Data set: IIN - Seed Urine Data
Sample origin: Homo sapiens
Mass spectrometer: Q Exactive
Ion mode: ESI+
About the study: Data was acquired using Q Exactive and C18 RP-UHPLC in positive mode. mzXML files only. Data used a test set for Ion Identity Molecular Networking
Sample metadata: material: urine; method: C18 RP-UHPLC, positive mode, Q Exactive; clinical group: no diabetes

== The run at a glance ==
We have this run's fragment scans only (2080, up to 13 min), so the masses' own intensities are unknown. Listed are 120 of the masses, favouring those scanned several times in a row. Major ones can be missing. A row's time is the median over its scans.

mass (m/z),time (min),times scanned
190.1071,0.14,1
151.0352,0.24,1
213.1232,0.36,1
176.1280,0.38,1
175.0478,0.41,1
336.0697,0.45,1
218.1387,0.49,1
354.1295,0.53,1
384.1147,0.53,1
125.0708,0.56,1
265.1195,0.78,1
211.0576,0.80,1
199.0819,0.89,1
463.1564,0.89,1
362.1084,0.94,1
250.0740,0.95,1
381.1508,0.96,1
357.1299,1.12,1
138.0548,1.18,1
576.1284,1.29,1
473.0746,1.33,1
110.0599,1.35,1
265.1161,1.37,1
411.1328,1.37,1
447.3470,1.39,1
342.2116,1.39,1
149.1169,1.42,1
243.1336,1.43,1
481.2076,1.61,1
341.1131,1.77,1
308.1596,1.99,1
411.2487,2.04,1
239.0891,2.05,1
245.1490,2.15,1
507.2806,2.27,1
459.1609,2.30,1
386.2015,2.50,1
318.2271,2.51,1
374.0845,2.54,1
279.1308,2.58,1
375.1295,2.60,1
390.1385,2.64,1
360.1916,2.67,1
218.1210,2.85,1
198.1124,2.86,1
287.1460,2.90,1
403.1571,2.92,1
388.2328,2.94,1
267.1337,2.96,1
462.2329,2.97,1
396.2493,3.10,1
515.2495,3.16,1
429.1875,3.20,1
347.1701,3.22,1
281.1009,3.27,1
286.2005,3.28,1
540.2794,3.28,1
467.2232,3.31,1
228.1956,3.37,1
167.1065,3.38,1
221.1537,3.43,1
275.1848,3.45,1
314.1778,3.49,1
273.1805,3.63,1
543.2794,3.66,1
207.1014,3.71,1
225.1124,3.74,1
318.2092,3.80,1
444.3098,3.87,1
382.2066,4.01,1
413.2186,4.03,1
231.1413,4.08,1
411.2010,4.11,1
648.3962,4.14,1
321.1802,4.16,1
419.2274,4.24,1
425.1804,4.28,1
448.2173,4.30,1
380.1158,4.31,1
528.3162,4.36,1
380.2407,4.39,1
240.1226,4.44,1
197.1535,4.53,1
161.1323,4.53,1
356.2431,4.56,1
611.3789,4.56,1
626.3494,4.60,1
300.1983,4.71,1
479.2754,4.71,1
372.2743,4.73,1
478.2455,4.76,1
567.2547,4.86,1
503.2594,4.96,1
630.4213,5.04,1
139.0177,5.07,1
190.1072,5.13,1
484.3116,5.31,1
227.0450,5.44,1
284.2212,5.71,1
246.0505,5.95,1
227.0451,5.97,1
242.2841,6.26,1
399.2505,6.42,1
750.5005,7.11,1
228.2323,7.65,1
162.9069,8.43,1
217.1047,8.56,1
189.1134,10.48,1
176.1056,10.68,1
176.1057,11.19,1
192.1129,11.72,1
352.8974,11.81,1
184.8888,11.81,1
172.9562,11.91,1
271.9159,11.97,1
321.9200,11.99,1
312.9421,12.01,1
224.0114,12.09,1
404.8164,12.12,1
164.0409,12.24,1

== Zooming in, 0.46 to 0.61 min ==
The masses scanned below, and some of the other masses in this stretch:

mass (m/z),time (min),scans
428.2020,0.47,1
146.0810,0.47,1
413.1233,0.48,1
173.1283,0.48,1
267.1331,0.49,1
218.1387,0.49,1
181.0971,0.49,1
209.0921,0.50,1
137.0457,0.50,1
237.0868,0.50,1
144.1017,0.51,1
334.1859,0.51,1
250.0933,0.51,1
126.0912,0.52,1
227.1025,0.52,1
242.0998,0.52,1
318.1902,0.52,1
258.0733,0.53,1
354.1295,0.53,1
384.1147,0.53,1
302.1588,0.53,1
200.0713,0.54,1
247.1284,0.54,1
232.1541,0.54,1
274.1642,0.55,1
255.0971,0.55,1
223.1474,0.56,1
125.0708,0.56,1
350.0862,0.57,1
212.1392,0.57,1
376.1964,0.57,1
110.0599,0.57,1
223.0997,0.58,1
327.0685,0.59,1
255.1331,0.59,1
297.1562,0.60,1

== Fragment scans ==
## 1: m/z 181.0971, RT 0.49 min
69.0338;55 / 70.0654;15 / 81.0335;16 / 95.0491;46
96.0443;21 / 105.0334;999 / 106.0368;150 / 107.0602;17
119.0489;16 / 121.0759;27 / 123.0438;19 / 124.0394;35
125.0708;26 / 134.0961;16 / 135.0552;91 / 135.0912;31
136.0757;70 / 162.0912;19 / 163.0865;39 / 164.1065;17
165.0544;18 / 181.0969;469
Composition C9H13N2O2+; not identified further. May be an in-source fragment.
Annotated peaks:
  69.0338: C4H5O+
  95.0491: C6H7O+ (loss of C3H6N2O)
  105.0334: C7H5O+ (loss of C2H8N2O)
  135.0552: C7H7N2O+ (loss of C2H6O)
  136.0757: C8H10NO+ (loss of CH3NO)
  181.0969: C9H13N2O2+ precursor

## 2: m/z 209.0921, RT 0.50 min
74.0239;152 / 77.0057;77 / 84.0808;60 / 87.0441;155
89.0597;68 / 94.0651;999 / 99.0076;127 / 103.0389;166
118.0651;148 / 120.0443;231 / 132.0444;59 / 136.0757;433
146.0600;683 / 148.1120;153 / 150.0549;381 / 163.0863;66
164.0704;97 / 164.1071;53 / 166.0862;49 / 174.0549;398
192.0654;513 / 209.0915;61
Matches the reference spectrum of Kynurenine. Formula C10H12N2O3, ion [M+H]+, structure Nc1ccccc1C(=O)CC(N)C(=O)O. Class: Organic oxygen compounds / Organooxygen compounds.
Annotated peaks:
  74.0239: C2H4NO2+
  94.0651: C6H8N+
  99.0076: C4H3O3+
  118.0651: C8H8N+ (loss of C2H5NO3)
  120.0443: C7H6NO+ (loss of C3H7NO2)
  132.0444: C8H6NO+ (loss of C2H7NO2)
  136.0757: C8H10NO+ (loss of C2H3NO2)
  146.0600: C9H8NO+ (loss of CH5NO2)
  150.0549: C8H8NO2+ (loss of C2H5NO)
  163.0863: C9H11N2O+ (loss of CH2O2)
  164.0704: C9H10NO2+ (loss of CH3NO)
  174.0549: C10H8NO2+ (loss of H2O + NH3)
  192.0654: C10H10NO3+ (loss of NH3)
  209.0915: C10H13N2O3+ precursor

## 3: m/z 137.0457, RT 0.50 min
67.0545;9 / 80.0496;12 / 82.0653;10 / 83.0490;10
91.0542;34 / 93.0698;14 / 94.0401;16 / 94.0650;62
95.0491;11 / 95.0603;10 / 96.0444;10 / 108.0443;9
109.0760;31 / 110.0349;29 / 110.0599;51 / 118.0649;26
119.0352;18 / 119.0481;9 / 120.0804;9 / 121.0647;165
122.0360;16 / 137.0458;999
Likely formula C5H4N4O ([M+H]+, ion C5H5N4O+).

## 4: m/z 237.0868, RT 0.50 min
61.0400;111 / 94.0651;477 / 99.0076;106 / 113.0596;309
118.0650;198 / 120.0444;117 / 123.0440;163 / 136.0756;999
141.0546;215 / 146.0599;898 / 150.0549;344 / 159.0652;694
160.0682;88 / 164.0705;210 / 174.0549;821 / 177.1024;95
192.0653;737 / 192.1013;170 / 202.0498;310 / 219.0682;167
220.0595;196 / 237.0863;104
C11H12N2O4, [M+H]+: Formylkynurenine or an isomer (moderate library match). NC(CC(=O)c1ccccc1NC=O)C(=O)O.
Annotated peaks:
  94.0651: C6H8N+
  99.0076: C4H3O3+
  118.0650: C8H8N+
  120.0444: C7H6NO+
  136.0756: C8H10NO+
  146.0599: C9H8NO+ (loss of C2H5NO3)
  150.0549: C8H8NO2+ (loss of C3H5NO2)
  164.0705: C9H10NO2+ (loss of C2H3NO2)
  174.0549: C10H8NO2+ (loss of CH5NO2)
  192.0653: C10H10NO3+ (loss of CH3NO)
  202.0498: C11H8NO3+ (loss of H2O + NH3)
  220.0595: C11H10NO4+ (loss of NH3)
  237.0863: C11H13N2O4+ precursor

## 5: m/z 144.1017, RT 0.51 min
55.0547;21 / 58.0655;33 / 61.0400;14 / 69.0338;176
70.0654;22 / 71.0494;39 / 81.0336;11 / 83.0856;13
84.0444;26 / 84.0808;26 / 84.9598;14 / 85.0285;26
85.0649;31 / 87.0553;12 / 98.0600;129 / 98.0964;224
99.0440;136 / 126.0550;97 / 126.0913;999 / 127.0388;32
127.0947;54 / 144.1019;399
Composition C7H14NO2+; not identified further.
Annotated peaks:
  69.0338: C4H5O+ (loss of C3H9NO)
  98.0600: C5H8NO+ (loss of C2H6O)
  98.0964: C6H12N+ (loss of CH2O2)
  99.0440: C5H7O2+ (loss of C2H7N)
  126.0913: C7H12NO+ (loss of H2O)
  144.1019: C7H14NO2+ precursor

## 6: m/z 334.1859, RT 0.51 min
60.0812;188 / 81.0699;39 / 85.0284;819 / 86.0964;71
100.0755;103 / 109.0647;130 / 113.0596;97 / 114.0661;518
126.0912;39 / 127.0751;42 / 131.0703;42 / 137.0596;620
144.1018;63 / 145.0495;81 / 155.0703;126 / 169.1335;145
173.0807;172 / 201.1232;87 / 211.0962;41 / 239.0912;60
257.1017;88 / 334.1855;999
Likely the lipid CAR 8:1;O3 (C15H27NO7, [M+H]+).
Annotated peaks:
  60.0812: C3H10N+
  81.0699: C6H9+
  85.0284: C4H5O2+
  86.0964: C5H12N+
  100.0755: C5H10NO+
  109.0647: C7H9O+
  113.0596: C6H9O2+
  126.0912: C7H12NO+
  127.0751: C7H11O2+
  131.0703: C6H11O3+
  137.0596: C8H9O2+
  144.1018: C7H14NO2+
  145.0495: C6H9O4+
  155.0703: C8H11O3+
  173.0807: C8H13O4+
  239.0912: C12H15O5+
  257.1017: C12H17O6+
  334.1855: C15H28NO7+ precursor

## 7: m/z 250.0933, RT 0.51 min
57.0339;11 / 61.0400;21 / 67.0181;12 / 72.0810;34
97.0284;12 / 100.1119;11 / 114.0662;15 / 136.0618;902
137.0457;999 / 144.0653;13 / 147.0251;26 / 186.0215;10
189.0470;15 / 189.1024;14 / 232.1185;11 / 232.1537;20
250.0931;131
Likely formula C10H11N5O3 ([M+H]+, ion C10H12N5O3+).
Annotated peaks:
  136.0618: C5H6N5+
  137.0457: C5H5N4O+
  250.0931: C10H12N5O3+ precursor
Structure candidates for C10H11N5O3 [M+H]+, most likely first:
  Nc1ncnc2c1ncn2C1OC(CO)C2OC21, p=0.11
  Nc1ncnc2c1ncn2C1C=C(O)C(CO)O1 (in silico), p=0.07
  Nc1ncnc2c1ncn2C1OC(CO)=CC1O, p=0.06
  2-(6-aminopurin-9-yl)-5-methylideneoxolane-3,4-diol, C=C1OC(n2cnc3c(N)ncnc32)C(O)C1O, p=0.03
  other, p=0.73

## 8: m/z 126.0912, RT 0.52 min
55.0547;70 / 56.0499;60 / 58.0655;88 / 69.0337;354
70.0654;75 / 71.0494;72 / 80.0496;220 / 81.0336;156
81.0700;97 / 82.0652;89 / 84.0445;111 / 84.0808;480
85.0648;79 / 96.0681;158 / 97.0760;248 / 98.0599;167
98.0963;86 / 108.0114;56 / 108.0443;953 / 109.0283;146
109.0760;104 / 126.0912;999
Composition C7H12NO+; not identified further.

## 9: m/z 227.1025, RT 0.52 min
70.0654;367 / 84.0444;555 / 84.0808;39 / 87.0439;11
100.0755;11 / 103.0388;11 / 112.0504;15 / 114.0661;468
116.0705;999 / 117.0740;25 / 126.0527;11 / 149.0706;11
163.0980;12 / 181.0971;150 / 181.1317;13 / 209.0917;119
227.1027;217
Putatively PyroGlu-Pro (C10H14N2O4, [M+H]+): C1(C(=O)N2CCCC2C(=O)O)CCC(=O)N1 Regioisomers cannot be ruled out by MS2. Belongs to Carboxylic acids and derivatives.
Annotated peaks:
  70.0654: C4H8N+ pyrrolinium (proline/pyrrolidine immonium)
  84.0444: C4H6NO+
  84.0808: C5H10N+
  116.0705: C5H10NO2+
  181.0971: C9H13N2O2+ (loss of CH2O2)
  209.0917: C10H13N2O3+ (loss of H2O)
  227.1027: C10H15N2O4+ precursor

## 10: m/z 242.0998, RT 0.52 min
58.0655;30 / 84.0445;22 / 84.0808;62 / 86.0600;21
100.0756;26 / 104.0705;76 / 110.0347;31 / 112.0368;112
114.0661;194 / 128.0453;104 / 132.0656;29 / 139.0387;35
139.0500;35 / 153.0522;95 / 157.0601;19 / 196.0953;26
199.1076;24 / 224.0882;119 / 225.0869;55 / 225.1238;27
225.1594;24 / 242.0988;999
Likely formula C9H17NO5 ([M+Na]+, ion C9H17NNaO5+).
Annotated peaks:
  58.0655: C3H8N+
  84.0445: C4H6NO+
  84.0808: C5H10N+
  86.0600: C4H8NO+
  100.0756: C5H10NO+
  104.0705: C4H10NO2+
  112.0368: C3H7NNaO2+
  132.0656: C5H10NO3+
  139.0387: C7H7O3+
  153.0522: C6H10NaO3+ (loss of C3H7NO2)
  196.0953: C8H15NNaO3+ (loss of CH2O2)
  242.0988: C9H17NNaO5+ precursor
Structure candidates for C9H17NO5 [M+Na]+, most likely first:
  pantothenic acid, CC(C)(CO)C(O)C(=O)NCCC(=O)O, p=0.23
  other, p=0.77

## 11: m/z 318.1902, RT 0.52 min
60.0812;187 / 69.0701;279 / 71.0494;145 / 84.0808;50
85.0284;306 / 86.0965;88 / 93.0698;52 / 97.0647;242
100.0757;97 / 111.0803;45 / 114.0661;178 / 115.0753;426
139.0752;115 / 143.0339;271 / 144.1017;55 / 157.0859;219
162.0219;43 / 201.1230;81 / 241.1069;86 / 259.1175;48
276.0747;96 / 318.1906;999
acylcarnitine; CAR 8:1;O2; C15H27NO6; [M+H]+.
Annotated peaks:
  60.0812: C3H10N+
  69.0701: C5H9+
  71.0494: C4H7O+
  84.0808: C5H10N+
  85.0284: C4H5O2+
  86.0965: C5H12N+
  93.0698: C7H9+
  97.0647: C6H9O+
  100.0757: C5H10NO+
  111.0803: C7H11O+
  115.0753: C6H11O2+
  139.0752: C8H11O2+
  143.0339: C6H7O4+
  144.1017: C7H14NO2+
  157.0859: C8H13O3+
  241.1069: C12H17O5+
  259.1175: C12H19O6+ (loss of C3H9N)
  318.1906: C15H28NO6+ precursor

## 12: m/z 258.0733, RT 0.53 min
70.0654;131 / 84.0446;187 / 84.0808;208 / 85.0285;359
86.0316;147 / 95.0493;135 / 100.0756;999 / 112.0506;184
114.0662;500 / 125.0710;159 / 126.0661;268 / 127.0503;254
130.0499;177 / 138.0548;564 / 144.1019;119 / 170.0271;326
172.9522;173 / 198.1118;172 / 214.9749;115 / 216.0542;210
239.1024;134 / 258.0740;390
Elutes with scan 10, and the two masses fit one molecule, C9H17NO5, as [M+Na]+ there and [M+K]+ here. Going by this scan only: Best ion formula, uncertain: C12H13NNaO4+. This ion alone may not settle the call.

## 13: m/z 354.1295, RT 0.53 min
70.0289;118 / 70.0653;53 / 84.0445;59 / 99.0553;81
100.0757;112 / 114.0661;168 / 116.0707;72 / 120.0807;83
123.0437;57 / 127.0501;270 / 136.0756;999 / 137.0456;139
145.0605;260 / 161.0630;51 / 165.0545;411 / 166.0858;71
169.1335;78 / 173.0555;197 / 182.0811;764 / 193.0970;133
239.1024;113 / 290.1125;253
Tentatively Asp-Gly-Tyr, NC(CC(=O)O)C(=O)NCC(=O)NC(Cc1ccc(O)cc1)C(=O)O or a related isomer (C15H19N3O7, [M+H]+).
Annotated peaks:
  70.0289: C3H4NO+
  70.0653: C4H8N+
  84.0445: C4H6NO+
  99.0553: C4H7N2O+
  100.0757: C5H10NO+
  114.0661: C4H8N3O+
  116.0707: C5H10NO2+
  120.0807: C8H10N+
  123.0437: C7H7O2+
  127.0501: C5H7N2O2+
  136.0756: C8H10NO+
  145.0605: C5H9N2O3+
  165.0545: C9H9O3+
  166.0858: C9H12NO2+
  169.1335: C9H17N2O+
  173.0555: C6H9N2O4+
  182.0811: C9H12NO3+
  193.0970: C10H13N2O2+
  239.1024: C11H15N2O4+
  290.1125: C14H16N3O4+ (loss of CH2O2 + H2O)

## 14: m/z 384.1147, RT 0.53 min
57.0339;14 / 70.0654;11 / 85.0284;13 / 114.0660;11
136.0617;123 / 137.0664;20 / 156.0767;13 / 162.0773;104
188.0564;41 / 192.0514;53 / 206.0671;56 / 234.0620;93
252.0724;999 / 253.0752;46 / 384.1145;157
Neutral formula C14H17N5O8 ([M+H]+); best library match S-N6-succinyladenosine, SMILES O=C(O)CC(Nc1ncnc2c1ncn2C1OC(CO)C(O)C1O)C(=O)O. Compound class: Nucleosides, nucleotides, and analogues > Purine nucleosides.
Annotated peaks:
  57.0339: C3H5O+
  85.0284: C4H5O2+
  136.0617: C5H6N5+ protonated adenine
  162.0773: C7H8N5+
  188.0564: C8H6N5O+
  192.0514: C7H6N5O2+
  206.0671: C8H8N5O2+
  234.0620: C9H8N5O3+
  252.0724: C9H10N5O4+
  384.1145: C14H18N5O8+ precursor

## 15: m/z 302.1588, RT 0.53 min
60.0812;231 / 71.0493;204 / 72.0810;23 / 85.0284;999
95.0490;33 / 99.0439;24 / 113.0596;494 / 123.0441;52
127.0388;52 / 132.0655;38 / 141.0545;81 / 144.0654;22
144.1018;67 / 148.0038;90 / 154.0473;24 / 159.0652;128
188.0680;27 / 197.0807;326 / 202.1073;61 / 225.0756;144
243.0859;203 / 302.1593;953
[M+H]+ of CAR 7:2;O2, C14H23NO6 (rule-based lipid annotation).
Annotated peaks:
  60.0812: C3H10N+
  71.0493: C4H7O+
  85.0284: C4H5O2+
  113.0596: C6H9O2+
  123.0441: C7H7O2+
  127.0388: C6H7O3+
  141.0545: C7H9O3+
  144.1018: C7H14NO2+
  159.0652: C7H11O4+
  197.0807: C10H13O4+
  202.1073: C9H16NO4+
  225.0756: C11H13O5+
  243.0859: C11H15O6+ (loss of C3H9N)
  302.1593: C14H24NO6+ precursor

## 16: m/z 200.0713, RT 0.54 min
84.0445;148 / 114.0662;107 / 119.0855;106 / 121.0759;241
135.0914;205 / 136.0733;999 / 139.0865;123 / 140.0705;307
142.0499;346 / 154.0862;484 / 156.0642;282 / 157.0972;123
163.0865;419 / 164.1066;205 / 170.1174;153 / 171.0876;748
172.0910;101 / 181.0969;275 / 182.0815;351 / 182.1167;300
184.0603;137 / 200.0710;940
Composition C7H15NNaO2S+; not identified further. This ion alone may not settle the call. Some main peaks are unassigned, so the spectrum may be mixed.

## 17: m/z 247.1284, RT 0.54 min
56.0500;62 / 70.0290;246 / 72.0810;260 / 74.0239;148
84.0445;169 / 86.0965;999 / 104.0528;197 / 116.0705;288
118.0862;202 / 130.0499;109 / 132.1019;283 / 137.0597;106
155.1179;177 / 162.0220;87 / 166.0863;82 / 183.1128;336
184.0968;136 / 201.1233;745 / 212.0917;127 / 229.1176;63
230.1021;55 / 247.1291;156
Likely formula C10H18N2O5 ([M+H]+, ion C10H19N2O5+).
Annotated peaks:
  56.0500: C3H6N+
  70.0290: C3H4NO+
  72.0810: C4H10N+
  74.0239: C2H4NO2+
  84.0445: C4H6NO+
  86.0965: C5H12N+
  116.0705: C5H10NO2+
  118.0862: C5H12NO2+
  130.0499: C5H8NO3+
  132.1019: C6H14NO2+
  137.0597: C8H9O2+
  155.1179: C8H15N2O+ (loss of C2H4O4)
  166.0863: C9H12NO2+
  183.1128: C9H15N2O2+ (loss of CH2O2 + H2O)
  184.0968: C9H14NO3+ (loss of CH5NO2)
  201.1233: C9H17N2O3+ (loss of CH2O2)
  212.0917: C10H14NO4+ (loss of H2O + NH3)
  229.1176: C10H17N2O4+ (loss of H2O)
  230.1021: C10H16NO5+ (loss of NH3)
  247.1291: C10H19N2O5+ precursor
Structure candidates for C10H18N2O5 [M+H]+, most likely first:
  beta-Aspartylleucine, CC(C)CC(NC(=O)CC(N)C(=O)O)C(=O)O, p=0.43
  Asp-Ile, CCC(C)C(NC(=O)C(N)CC(=O)O)C(=O)O, p=0.03
  other, p=0.54

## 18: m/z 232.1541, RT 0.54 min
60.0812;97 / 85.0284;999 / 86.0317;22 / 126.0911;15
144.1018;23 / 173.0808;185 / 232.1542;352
Fragments are those of a acylcarnitine. Mass fits CAR 4:0, C11H21NO4, as [M+H]+.
Annotated peaks:
  60.0812: C3H10N+
  85.0284: C4H5O2+
  173.0808: C8H13O4+ (loss of C3H9N)
  232.1542: C11H22NO4+ precursor

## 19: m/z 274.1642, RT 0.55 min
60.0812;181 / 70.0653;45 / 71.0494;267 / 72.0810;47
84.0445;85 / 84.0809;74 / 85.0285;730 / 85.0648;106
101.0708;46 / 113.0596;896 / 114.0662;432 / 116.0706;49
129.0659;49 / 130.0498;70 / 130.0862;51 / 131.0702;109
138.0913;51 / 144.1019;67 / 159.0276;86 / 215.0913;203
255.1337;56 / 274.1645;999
CAR 6:1;O, C13H23NO5, [M+H]+; acylcarnitine by its class-specific fragments.
Annotated peaks:
  60.0812: C3H10N+
  70.0653: C4H8N+
  71.0494: C4H7O+
  72.0810: C4H10N+
  84.0445: C4H6NO+
  84.0809: C5H10N+
  85.0285: C4H5O2+
  85.0648: C5H9O+
  113.0596: C6H9O2+
  130.0498: C5H8NO3+
  130.0862: C6H12NO2+
  131.0702: C6H11O3+
  138.0913: C8H12NO+
  144.1019: C7H14NO2+
  215.0913: C10H15O5+ (loss of C3H9N)
  274.1645: C13H24NO5+ precursor

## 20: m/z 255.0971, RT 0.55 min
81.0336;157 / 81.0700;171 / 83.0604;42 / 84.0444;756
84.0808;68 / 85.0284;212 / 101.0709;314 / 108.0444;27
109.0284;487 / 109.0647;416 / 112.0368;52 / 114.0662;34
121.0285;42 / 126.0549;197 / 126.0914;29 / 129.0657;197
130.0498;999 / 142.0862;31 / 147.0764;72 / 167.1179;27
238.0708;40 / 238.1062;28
Level 3: related to the [M+H]+ ion of a known compound, CC=CC=CC(=O)NC(CCC(N)=O)C(=O)O, with +O -H2 (+13.9793 Da). Ion C11H15N2O5+, neutral C11H14N2O5. Treat the relationship as a lead only.
Annotated peaks:
  81.0336: C5H5O+
  81.0700: C6H9+
  83.0604: C4H7N2+
  84.0444: C4H6NO+
  85.0284: C4H5O2+
  101.0709: C4H9N2O+
  109.0284: C6H5O2+
  109.0647: C7H9O+
  126.0549: C6H8NO2+
  129.0657: C5H9N2O2+
  130.0498: C5H8NO3+
  147.0764: C5H11N2O3+
  238.0708: C11H12NO5+ (loss of NH3)

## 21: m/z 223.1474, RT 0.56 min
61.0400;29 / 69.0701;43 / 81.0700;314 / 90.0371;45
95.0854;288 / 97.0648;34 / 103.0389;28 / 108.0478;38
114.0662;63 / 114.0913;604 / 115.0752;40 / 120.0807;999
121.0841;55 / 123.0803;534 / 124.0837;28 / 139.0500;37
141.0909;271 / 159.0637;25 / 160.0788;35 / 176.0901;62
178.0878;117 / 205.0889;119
Small ions: 95.0854 C7H11+, 81.0700 C6H9+.

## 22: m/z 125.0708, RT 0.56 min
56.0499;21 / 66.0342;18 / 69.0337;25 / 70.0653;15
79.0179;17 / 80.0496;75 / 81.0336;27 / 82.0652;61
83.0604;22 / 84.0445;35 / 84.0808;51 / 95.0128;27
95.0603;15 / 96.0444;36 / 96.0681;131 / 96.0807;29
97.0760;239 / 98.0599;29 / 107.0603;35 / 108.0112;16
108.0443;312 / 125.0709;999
Composition C6H9N2O+; not identified further.
Annotated peaks:
  56.0499: C3H6N+ (loss of C3H3NO)
  66.0342: C4H4N+ (loss of C2H5NO)
  69.0337: C4H5O+ (loss of C2H4N2)
  70.0653: C4H8N+ (loss of C2HNO)
  79.0179: C5H3O+ (loss of CH6N2)
  80.0496: C5H6N+ (loss of CH3NO)
  81.0336: C5H5O+ (loss of CH4N2)
  82.0652: C5H8N+ (loss of HNCO)
  83.0604: C4H7N2+ (loss of C2H2O)
  84.0445: C4H6NO+ (loss of C2H3N)
  95.0603: C5H7N2+ (loss of CH2O)
  96.0444: C5H6NO+ (loss of CH3N)
  97.0760: C5H9N2+ (loss of CO)
  98.0599: C5H8NO+ (loss of HCN)
  107.0603: C6H7N2+ (loss of H2O)
  108.0443: C6H6NO+ (loss of NH3)
  125.0709: C6H9N2O+ precursor

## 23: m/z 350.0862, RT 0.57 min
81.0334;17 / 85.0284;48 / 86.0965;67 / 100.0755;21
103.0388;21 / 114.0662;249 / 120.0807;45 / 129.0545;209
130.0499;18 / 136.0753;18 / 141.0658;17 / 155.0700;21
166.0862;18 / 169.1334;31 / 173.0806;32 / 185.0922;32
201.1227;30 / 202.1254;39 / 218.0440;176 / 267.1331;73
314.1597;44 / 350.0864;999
Best ion formula, uncertain: C16H16NO8+. This ion alone may not settle the call.

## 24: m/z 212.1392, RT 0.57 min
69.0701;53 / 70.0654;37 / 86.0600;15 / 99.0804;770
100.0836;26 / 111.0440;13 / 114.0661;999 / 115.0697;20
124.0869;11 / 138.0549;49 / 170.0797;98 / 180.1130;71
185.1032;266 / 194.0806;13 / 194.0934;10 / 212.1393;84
Composition C10H18N3O2+; not identified further.
Annotated peaks:
  69.0701: C5H9+
  99.0804: C6H11O+
  114.0661: C4H8N3O+ (loss of C6H10O)
  138.0549: C7H8NO2+ (loss of C3H10N2)
  180.1130: C9H14N3O+ (loss of CH4O)
  212.1393: C10H18N3O2+ precursor

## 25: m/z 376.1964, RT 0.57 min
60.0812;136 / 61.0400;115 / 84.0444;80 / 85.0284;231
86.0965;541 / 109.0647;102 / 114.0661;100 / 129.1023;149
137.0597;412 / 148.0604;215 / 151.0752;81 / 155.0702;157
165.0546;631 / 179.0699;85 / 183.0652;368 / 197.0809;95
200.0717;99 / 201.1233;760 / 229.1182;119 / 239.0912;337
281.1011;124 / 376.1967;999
Small ions: 155.0702 C8H11O3+, 129.1023 C6H13N2O+, 114.0661 C4H8N3O+, 109.0647 C7H9O+, 86.0965 C5H12N+, 85.0284 C4H5O2+, 84.0444 C4H6NO+, 60.0812 C3H10N+. Commonly read as 86.0965 (leucine or isoleucine immonium), 85.0284 (the acylcarnitine marker), though other structures fit.

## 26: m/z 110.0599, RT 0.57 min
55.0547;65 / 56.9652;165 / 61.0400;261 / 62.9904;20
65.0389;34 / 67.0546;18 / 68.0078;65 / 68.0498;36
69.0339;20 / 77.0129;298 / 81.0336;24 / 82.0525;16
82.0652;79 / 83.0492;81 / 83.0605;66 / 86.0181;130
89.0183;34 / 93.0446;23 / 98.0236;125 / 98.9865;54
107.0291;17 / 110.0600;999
Best ion formula, uncertain: C6H8NO+.

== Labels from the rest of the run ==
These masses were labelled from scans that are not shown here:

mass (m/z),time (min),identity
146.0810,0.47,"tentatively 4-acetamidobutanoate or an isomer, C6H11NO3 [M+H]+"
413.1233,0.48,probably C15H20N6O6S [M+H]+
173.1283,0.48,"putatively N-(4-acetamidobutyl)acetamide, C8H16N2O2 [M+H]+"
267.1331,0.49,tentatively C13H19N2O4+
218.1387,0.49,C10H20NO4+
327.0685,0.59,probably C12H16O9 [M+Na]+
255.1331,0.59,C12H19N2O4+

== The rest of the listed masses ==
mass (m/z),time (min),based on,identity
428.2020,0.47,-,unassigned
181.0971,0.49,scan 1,C9H13N2O2+
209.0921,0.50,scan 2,"putatively Kynurenine, C10H12N2O3 [M+H]+"
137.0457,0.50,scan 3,probably C5H4N4O [M+H]+
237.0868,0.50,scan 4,"tentatively Formylkynurenine or an isomer, C11H12N2O4 [M+H]+"
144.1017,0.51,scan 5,C7H14NO2+
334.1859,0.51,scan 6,"likely CAR 8:1;O3, C15H27NO7 [M+H]+"
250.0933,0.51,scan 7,probably C10H11N5O3 [M+H]+
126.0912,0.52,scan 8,probably C7H12NO+
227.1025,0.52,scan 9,"putatively PyroGlu-Pro, C10H14N2O4 [M+H]+"
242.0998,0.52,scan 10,probably C9H17NO5 [M+Na]+
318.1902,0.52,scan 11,"CAR 8:1;O2, C15H27NO6 [M+H]+"
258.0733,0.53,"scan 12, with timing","tentatively C12H13NNaO4+, though it may just be [M+K]+ of the molecule that gives 242.0998 (C9H17NO5)"
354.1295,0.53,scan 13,"tentatively Asp-Gly-Tyr or an isomer, C15H19N3O7 [M+H]+"
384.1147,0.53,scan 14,"putatively S-N6-succinyladenosine, C14H17N5O8 [M+H]+"
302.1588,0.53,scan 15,"CAR 7:2;O2, C14H23NO6 [M+H]+"
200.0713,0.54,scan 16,probably C7H15NNaO2S+ (the spectrum may be mixed)
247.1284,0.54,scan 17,probably C10H18N2O5 [M+H]+
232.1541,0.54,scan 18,"CAR 4:0, C11H21NO4 [M+H]+"
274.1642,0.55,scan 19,"CAR 6:1;O, C13H23NO5 [M+H]+"
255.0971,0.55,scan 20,probably C11H14N2O5 [M+H]+
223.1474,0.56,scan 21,unassigned
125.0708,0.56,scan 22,C6H9N2O+
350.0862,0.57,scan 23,tentatively C16H16NO8+
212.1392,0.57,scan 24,C10H18N3O2+
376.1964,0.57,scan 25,unassigned
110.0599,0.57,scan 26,tentatively C6H8NO+
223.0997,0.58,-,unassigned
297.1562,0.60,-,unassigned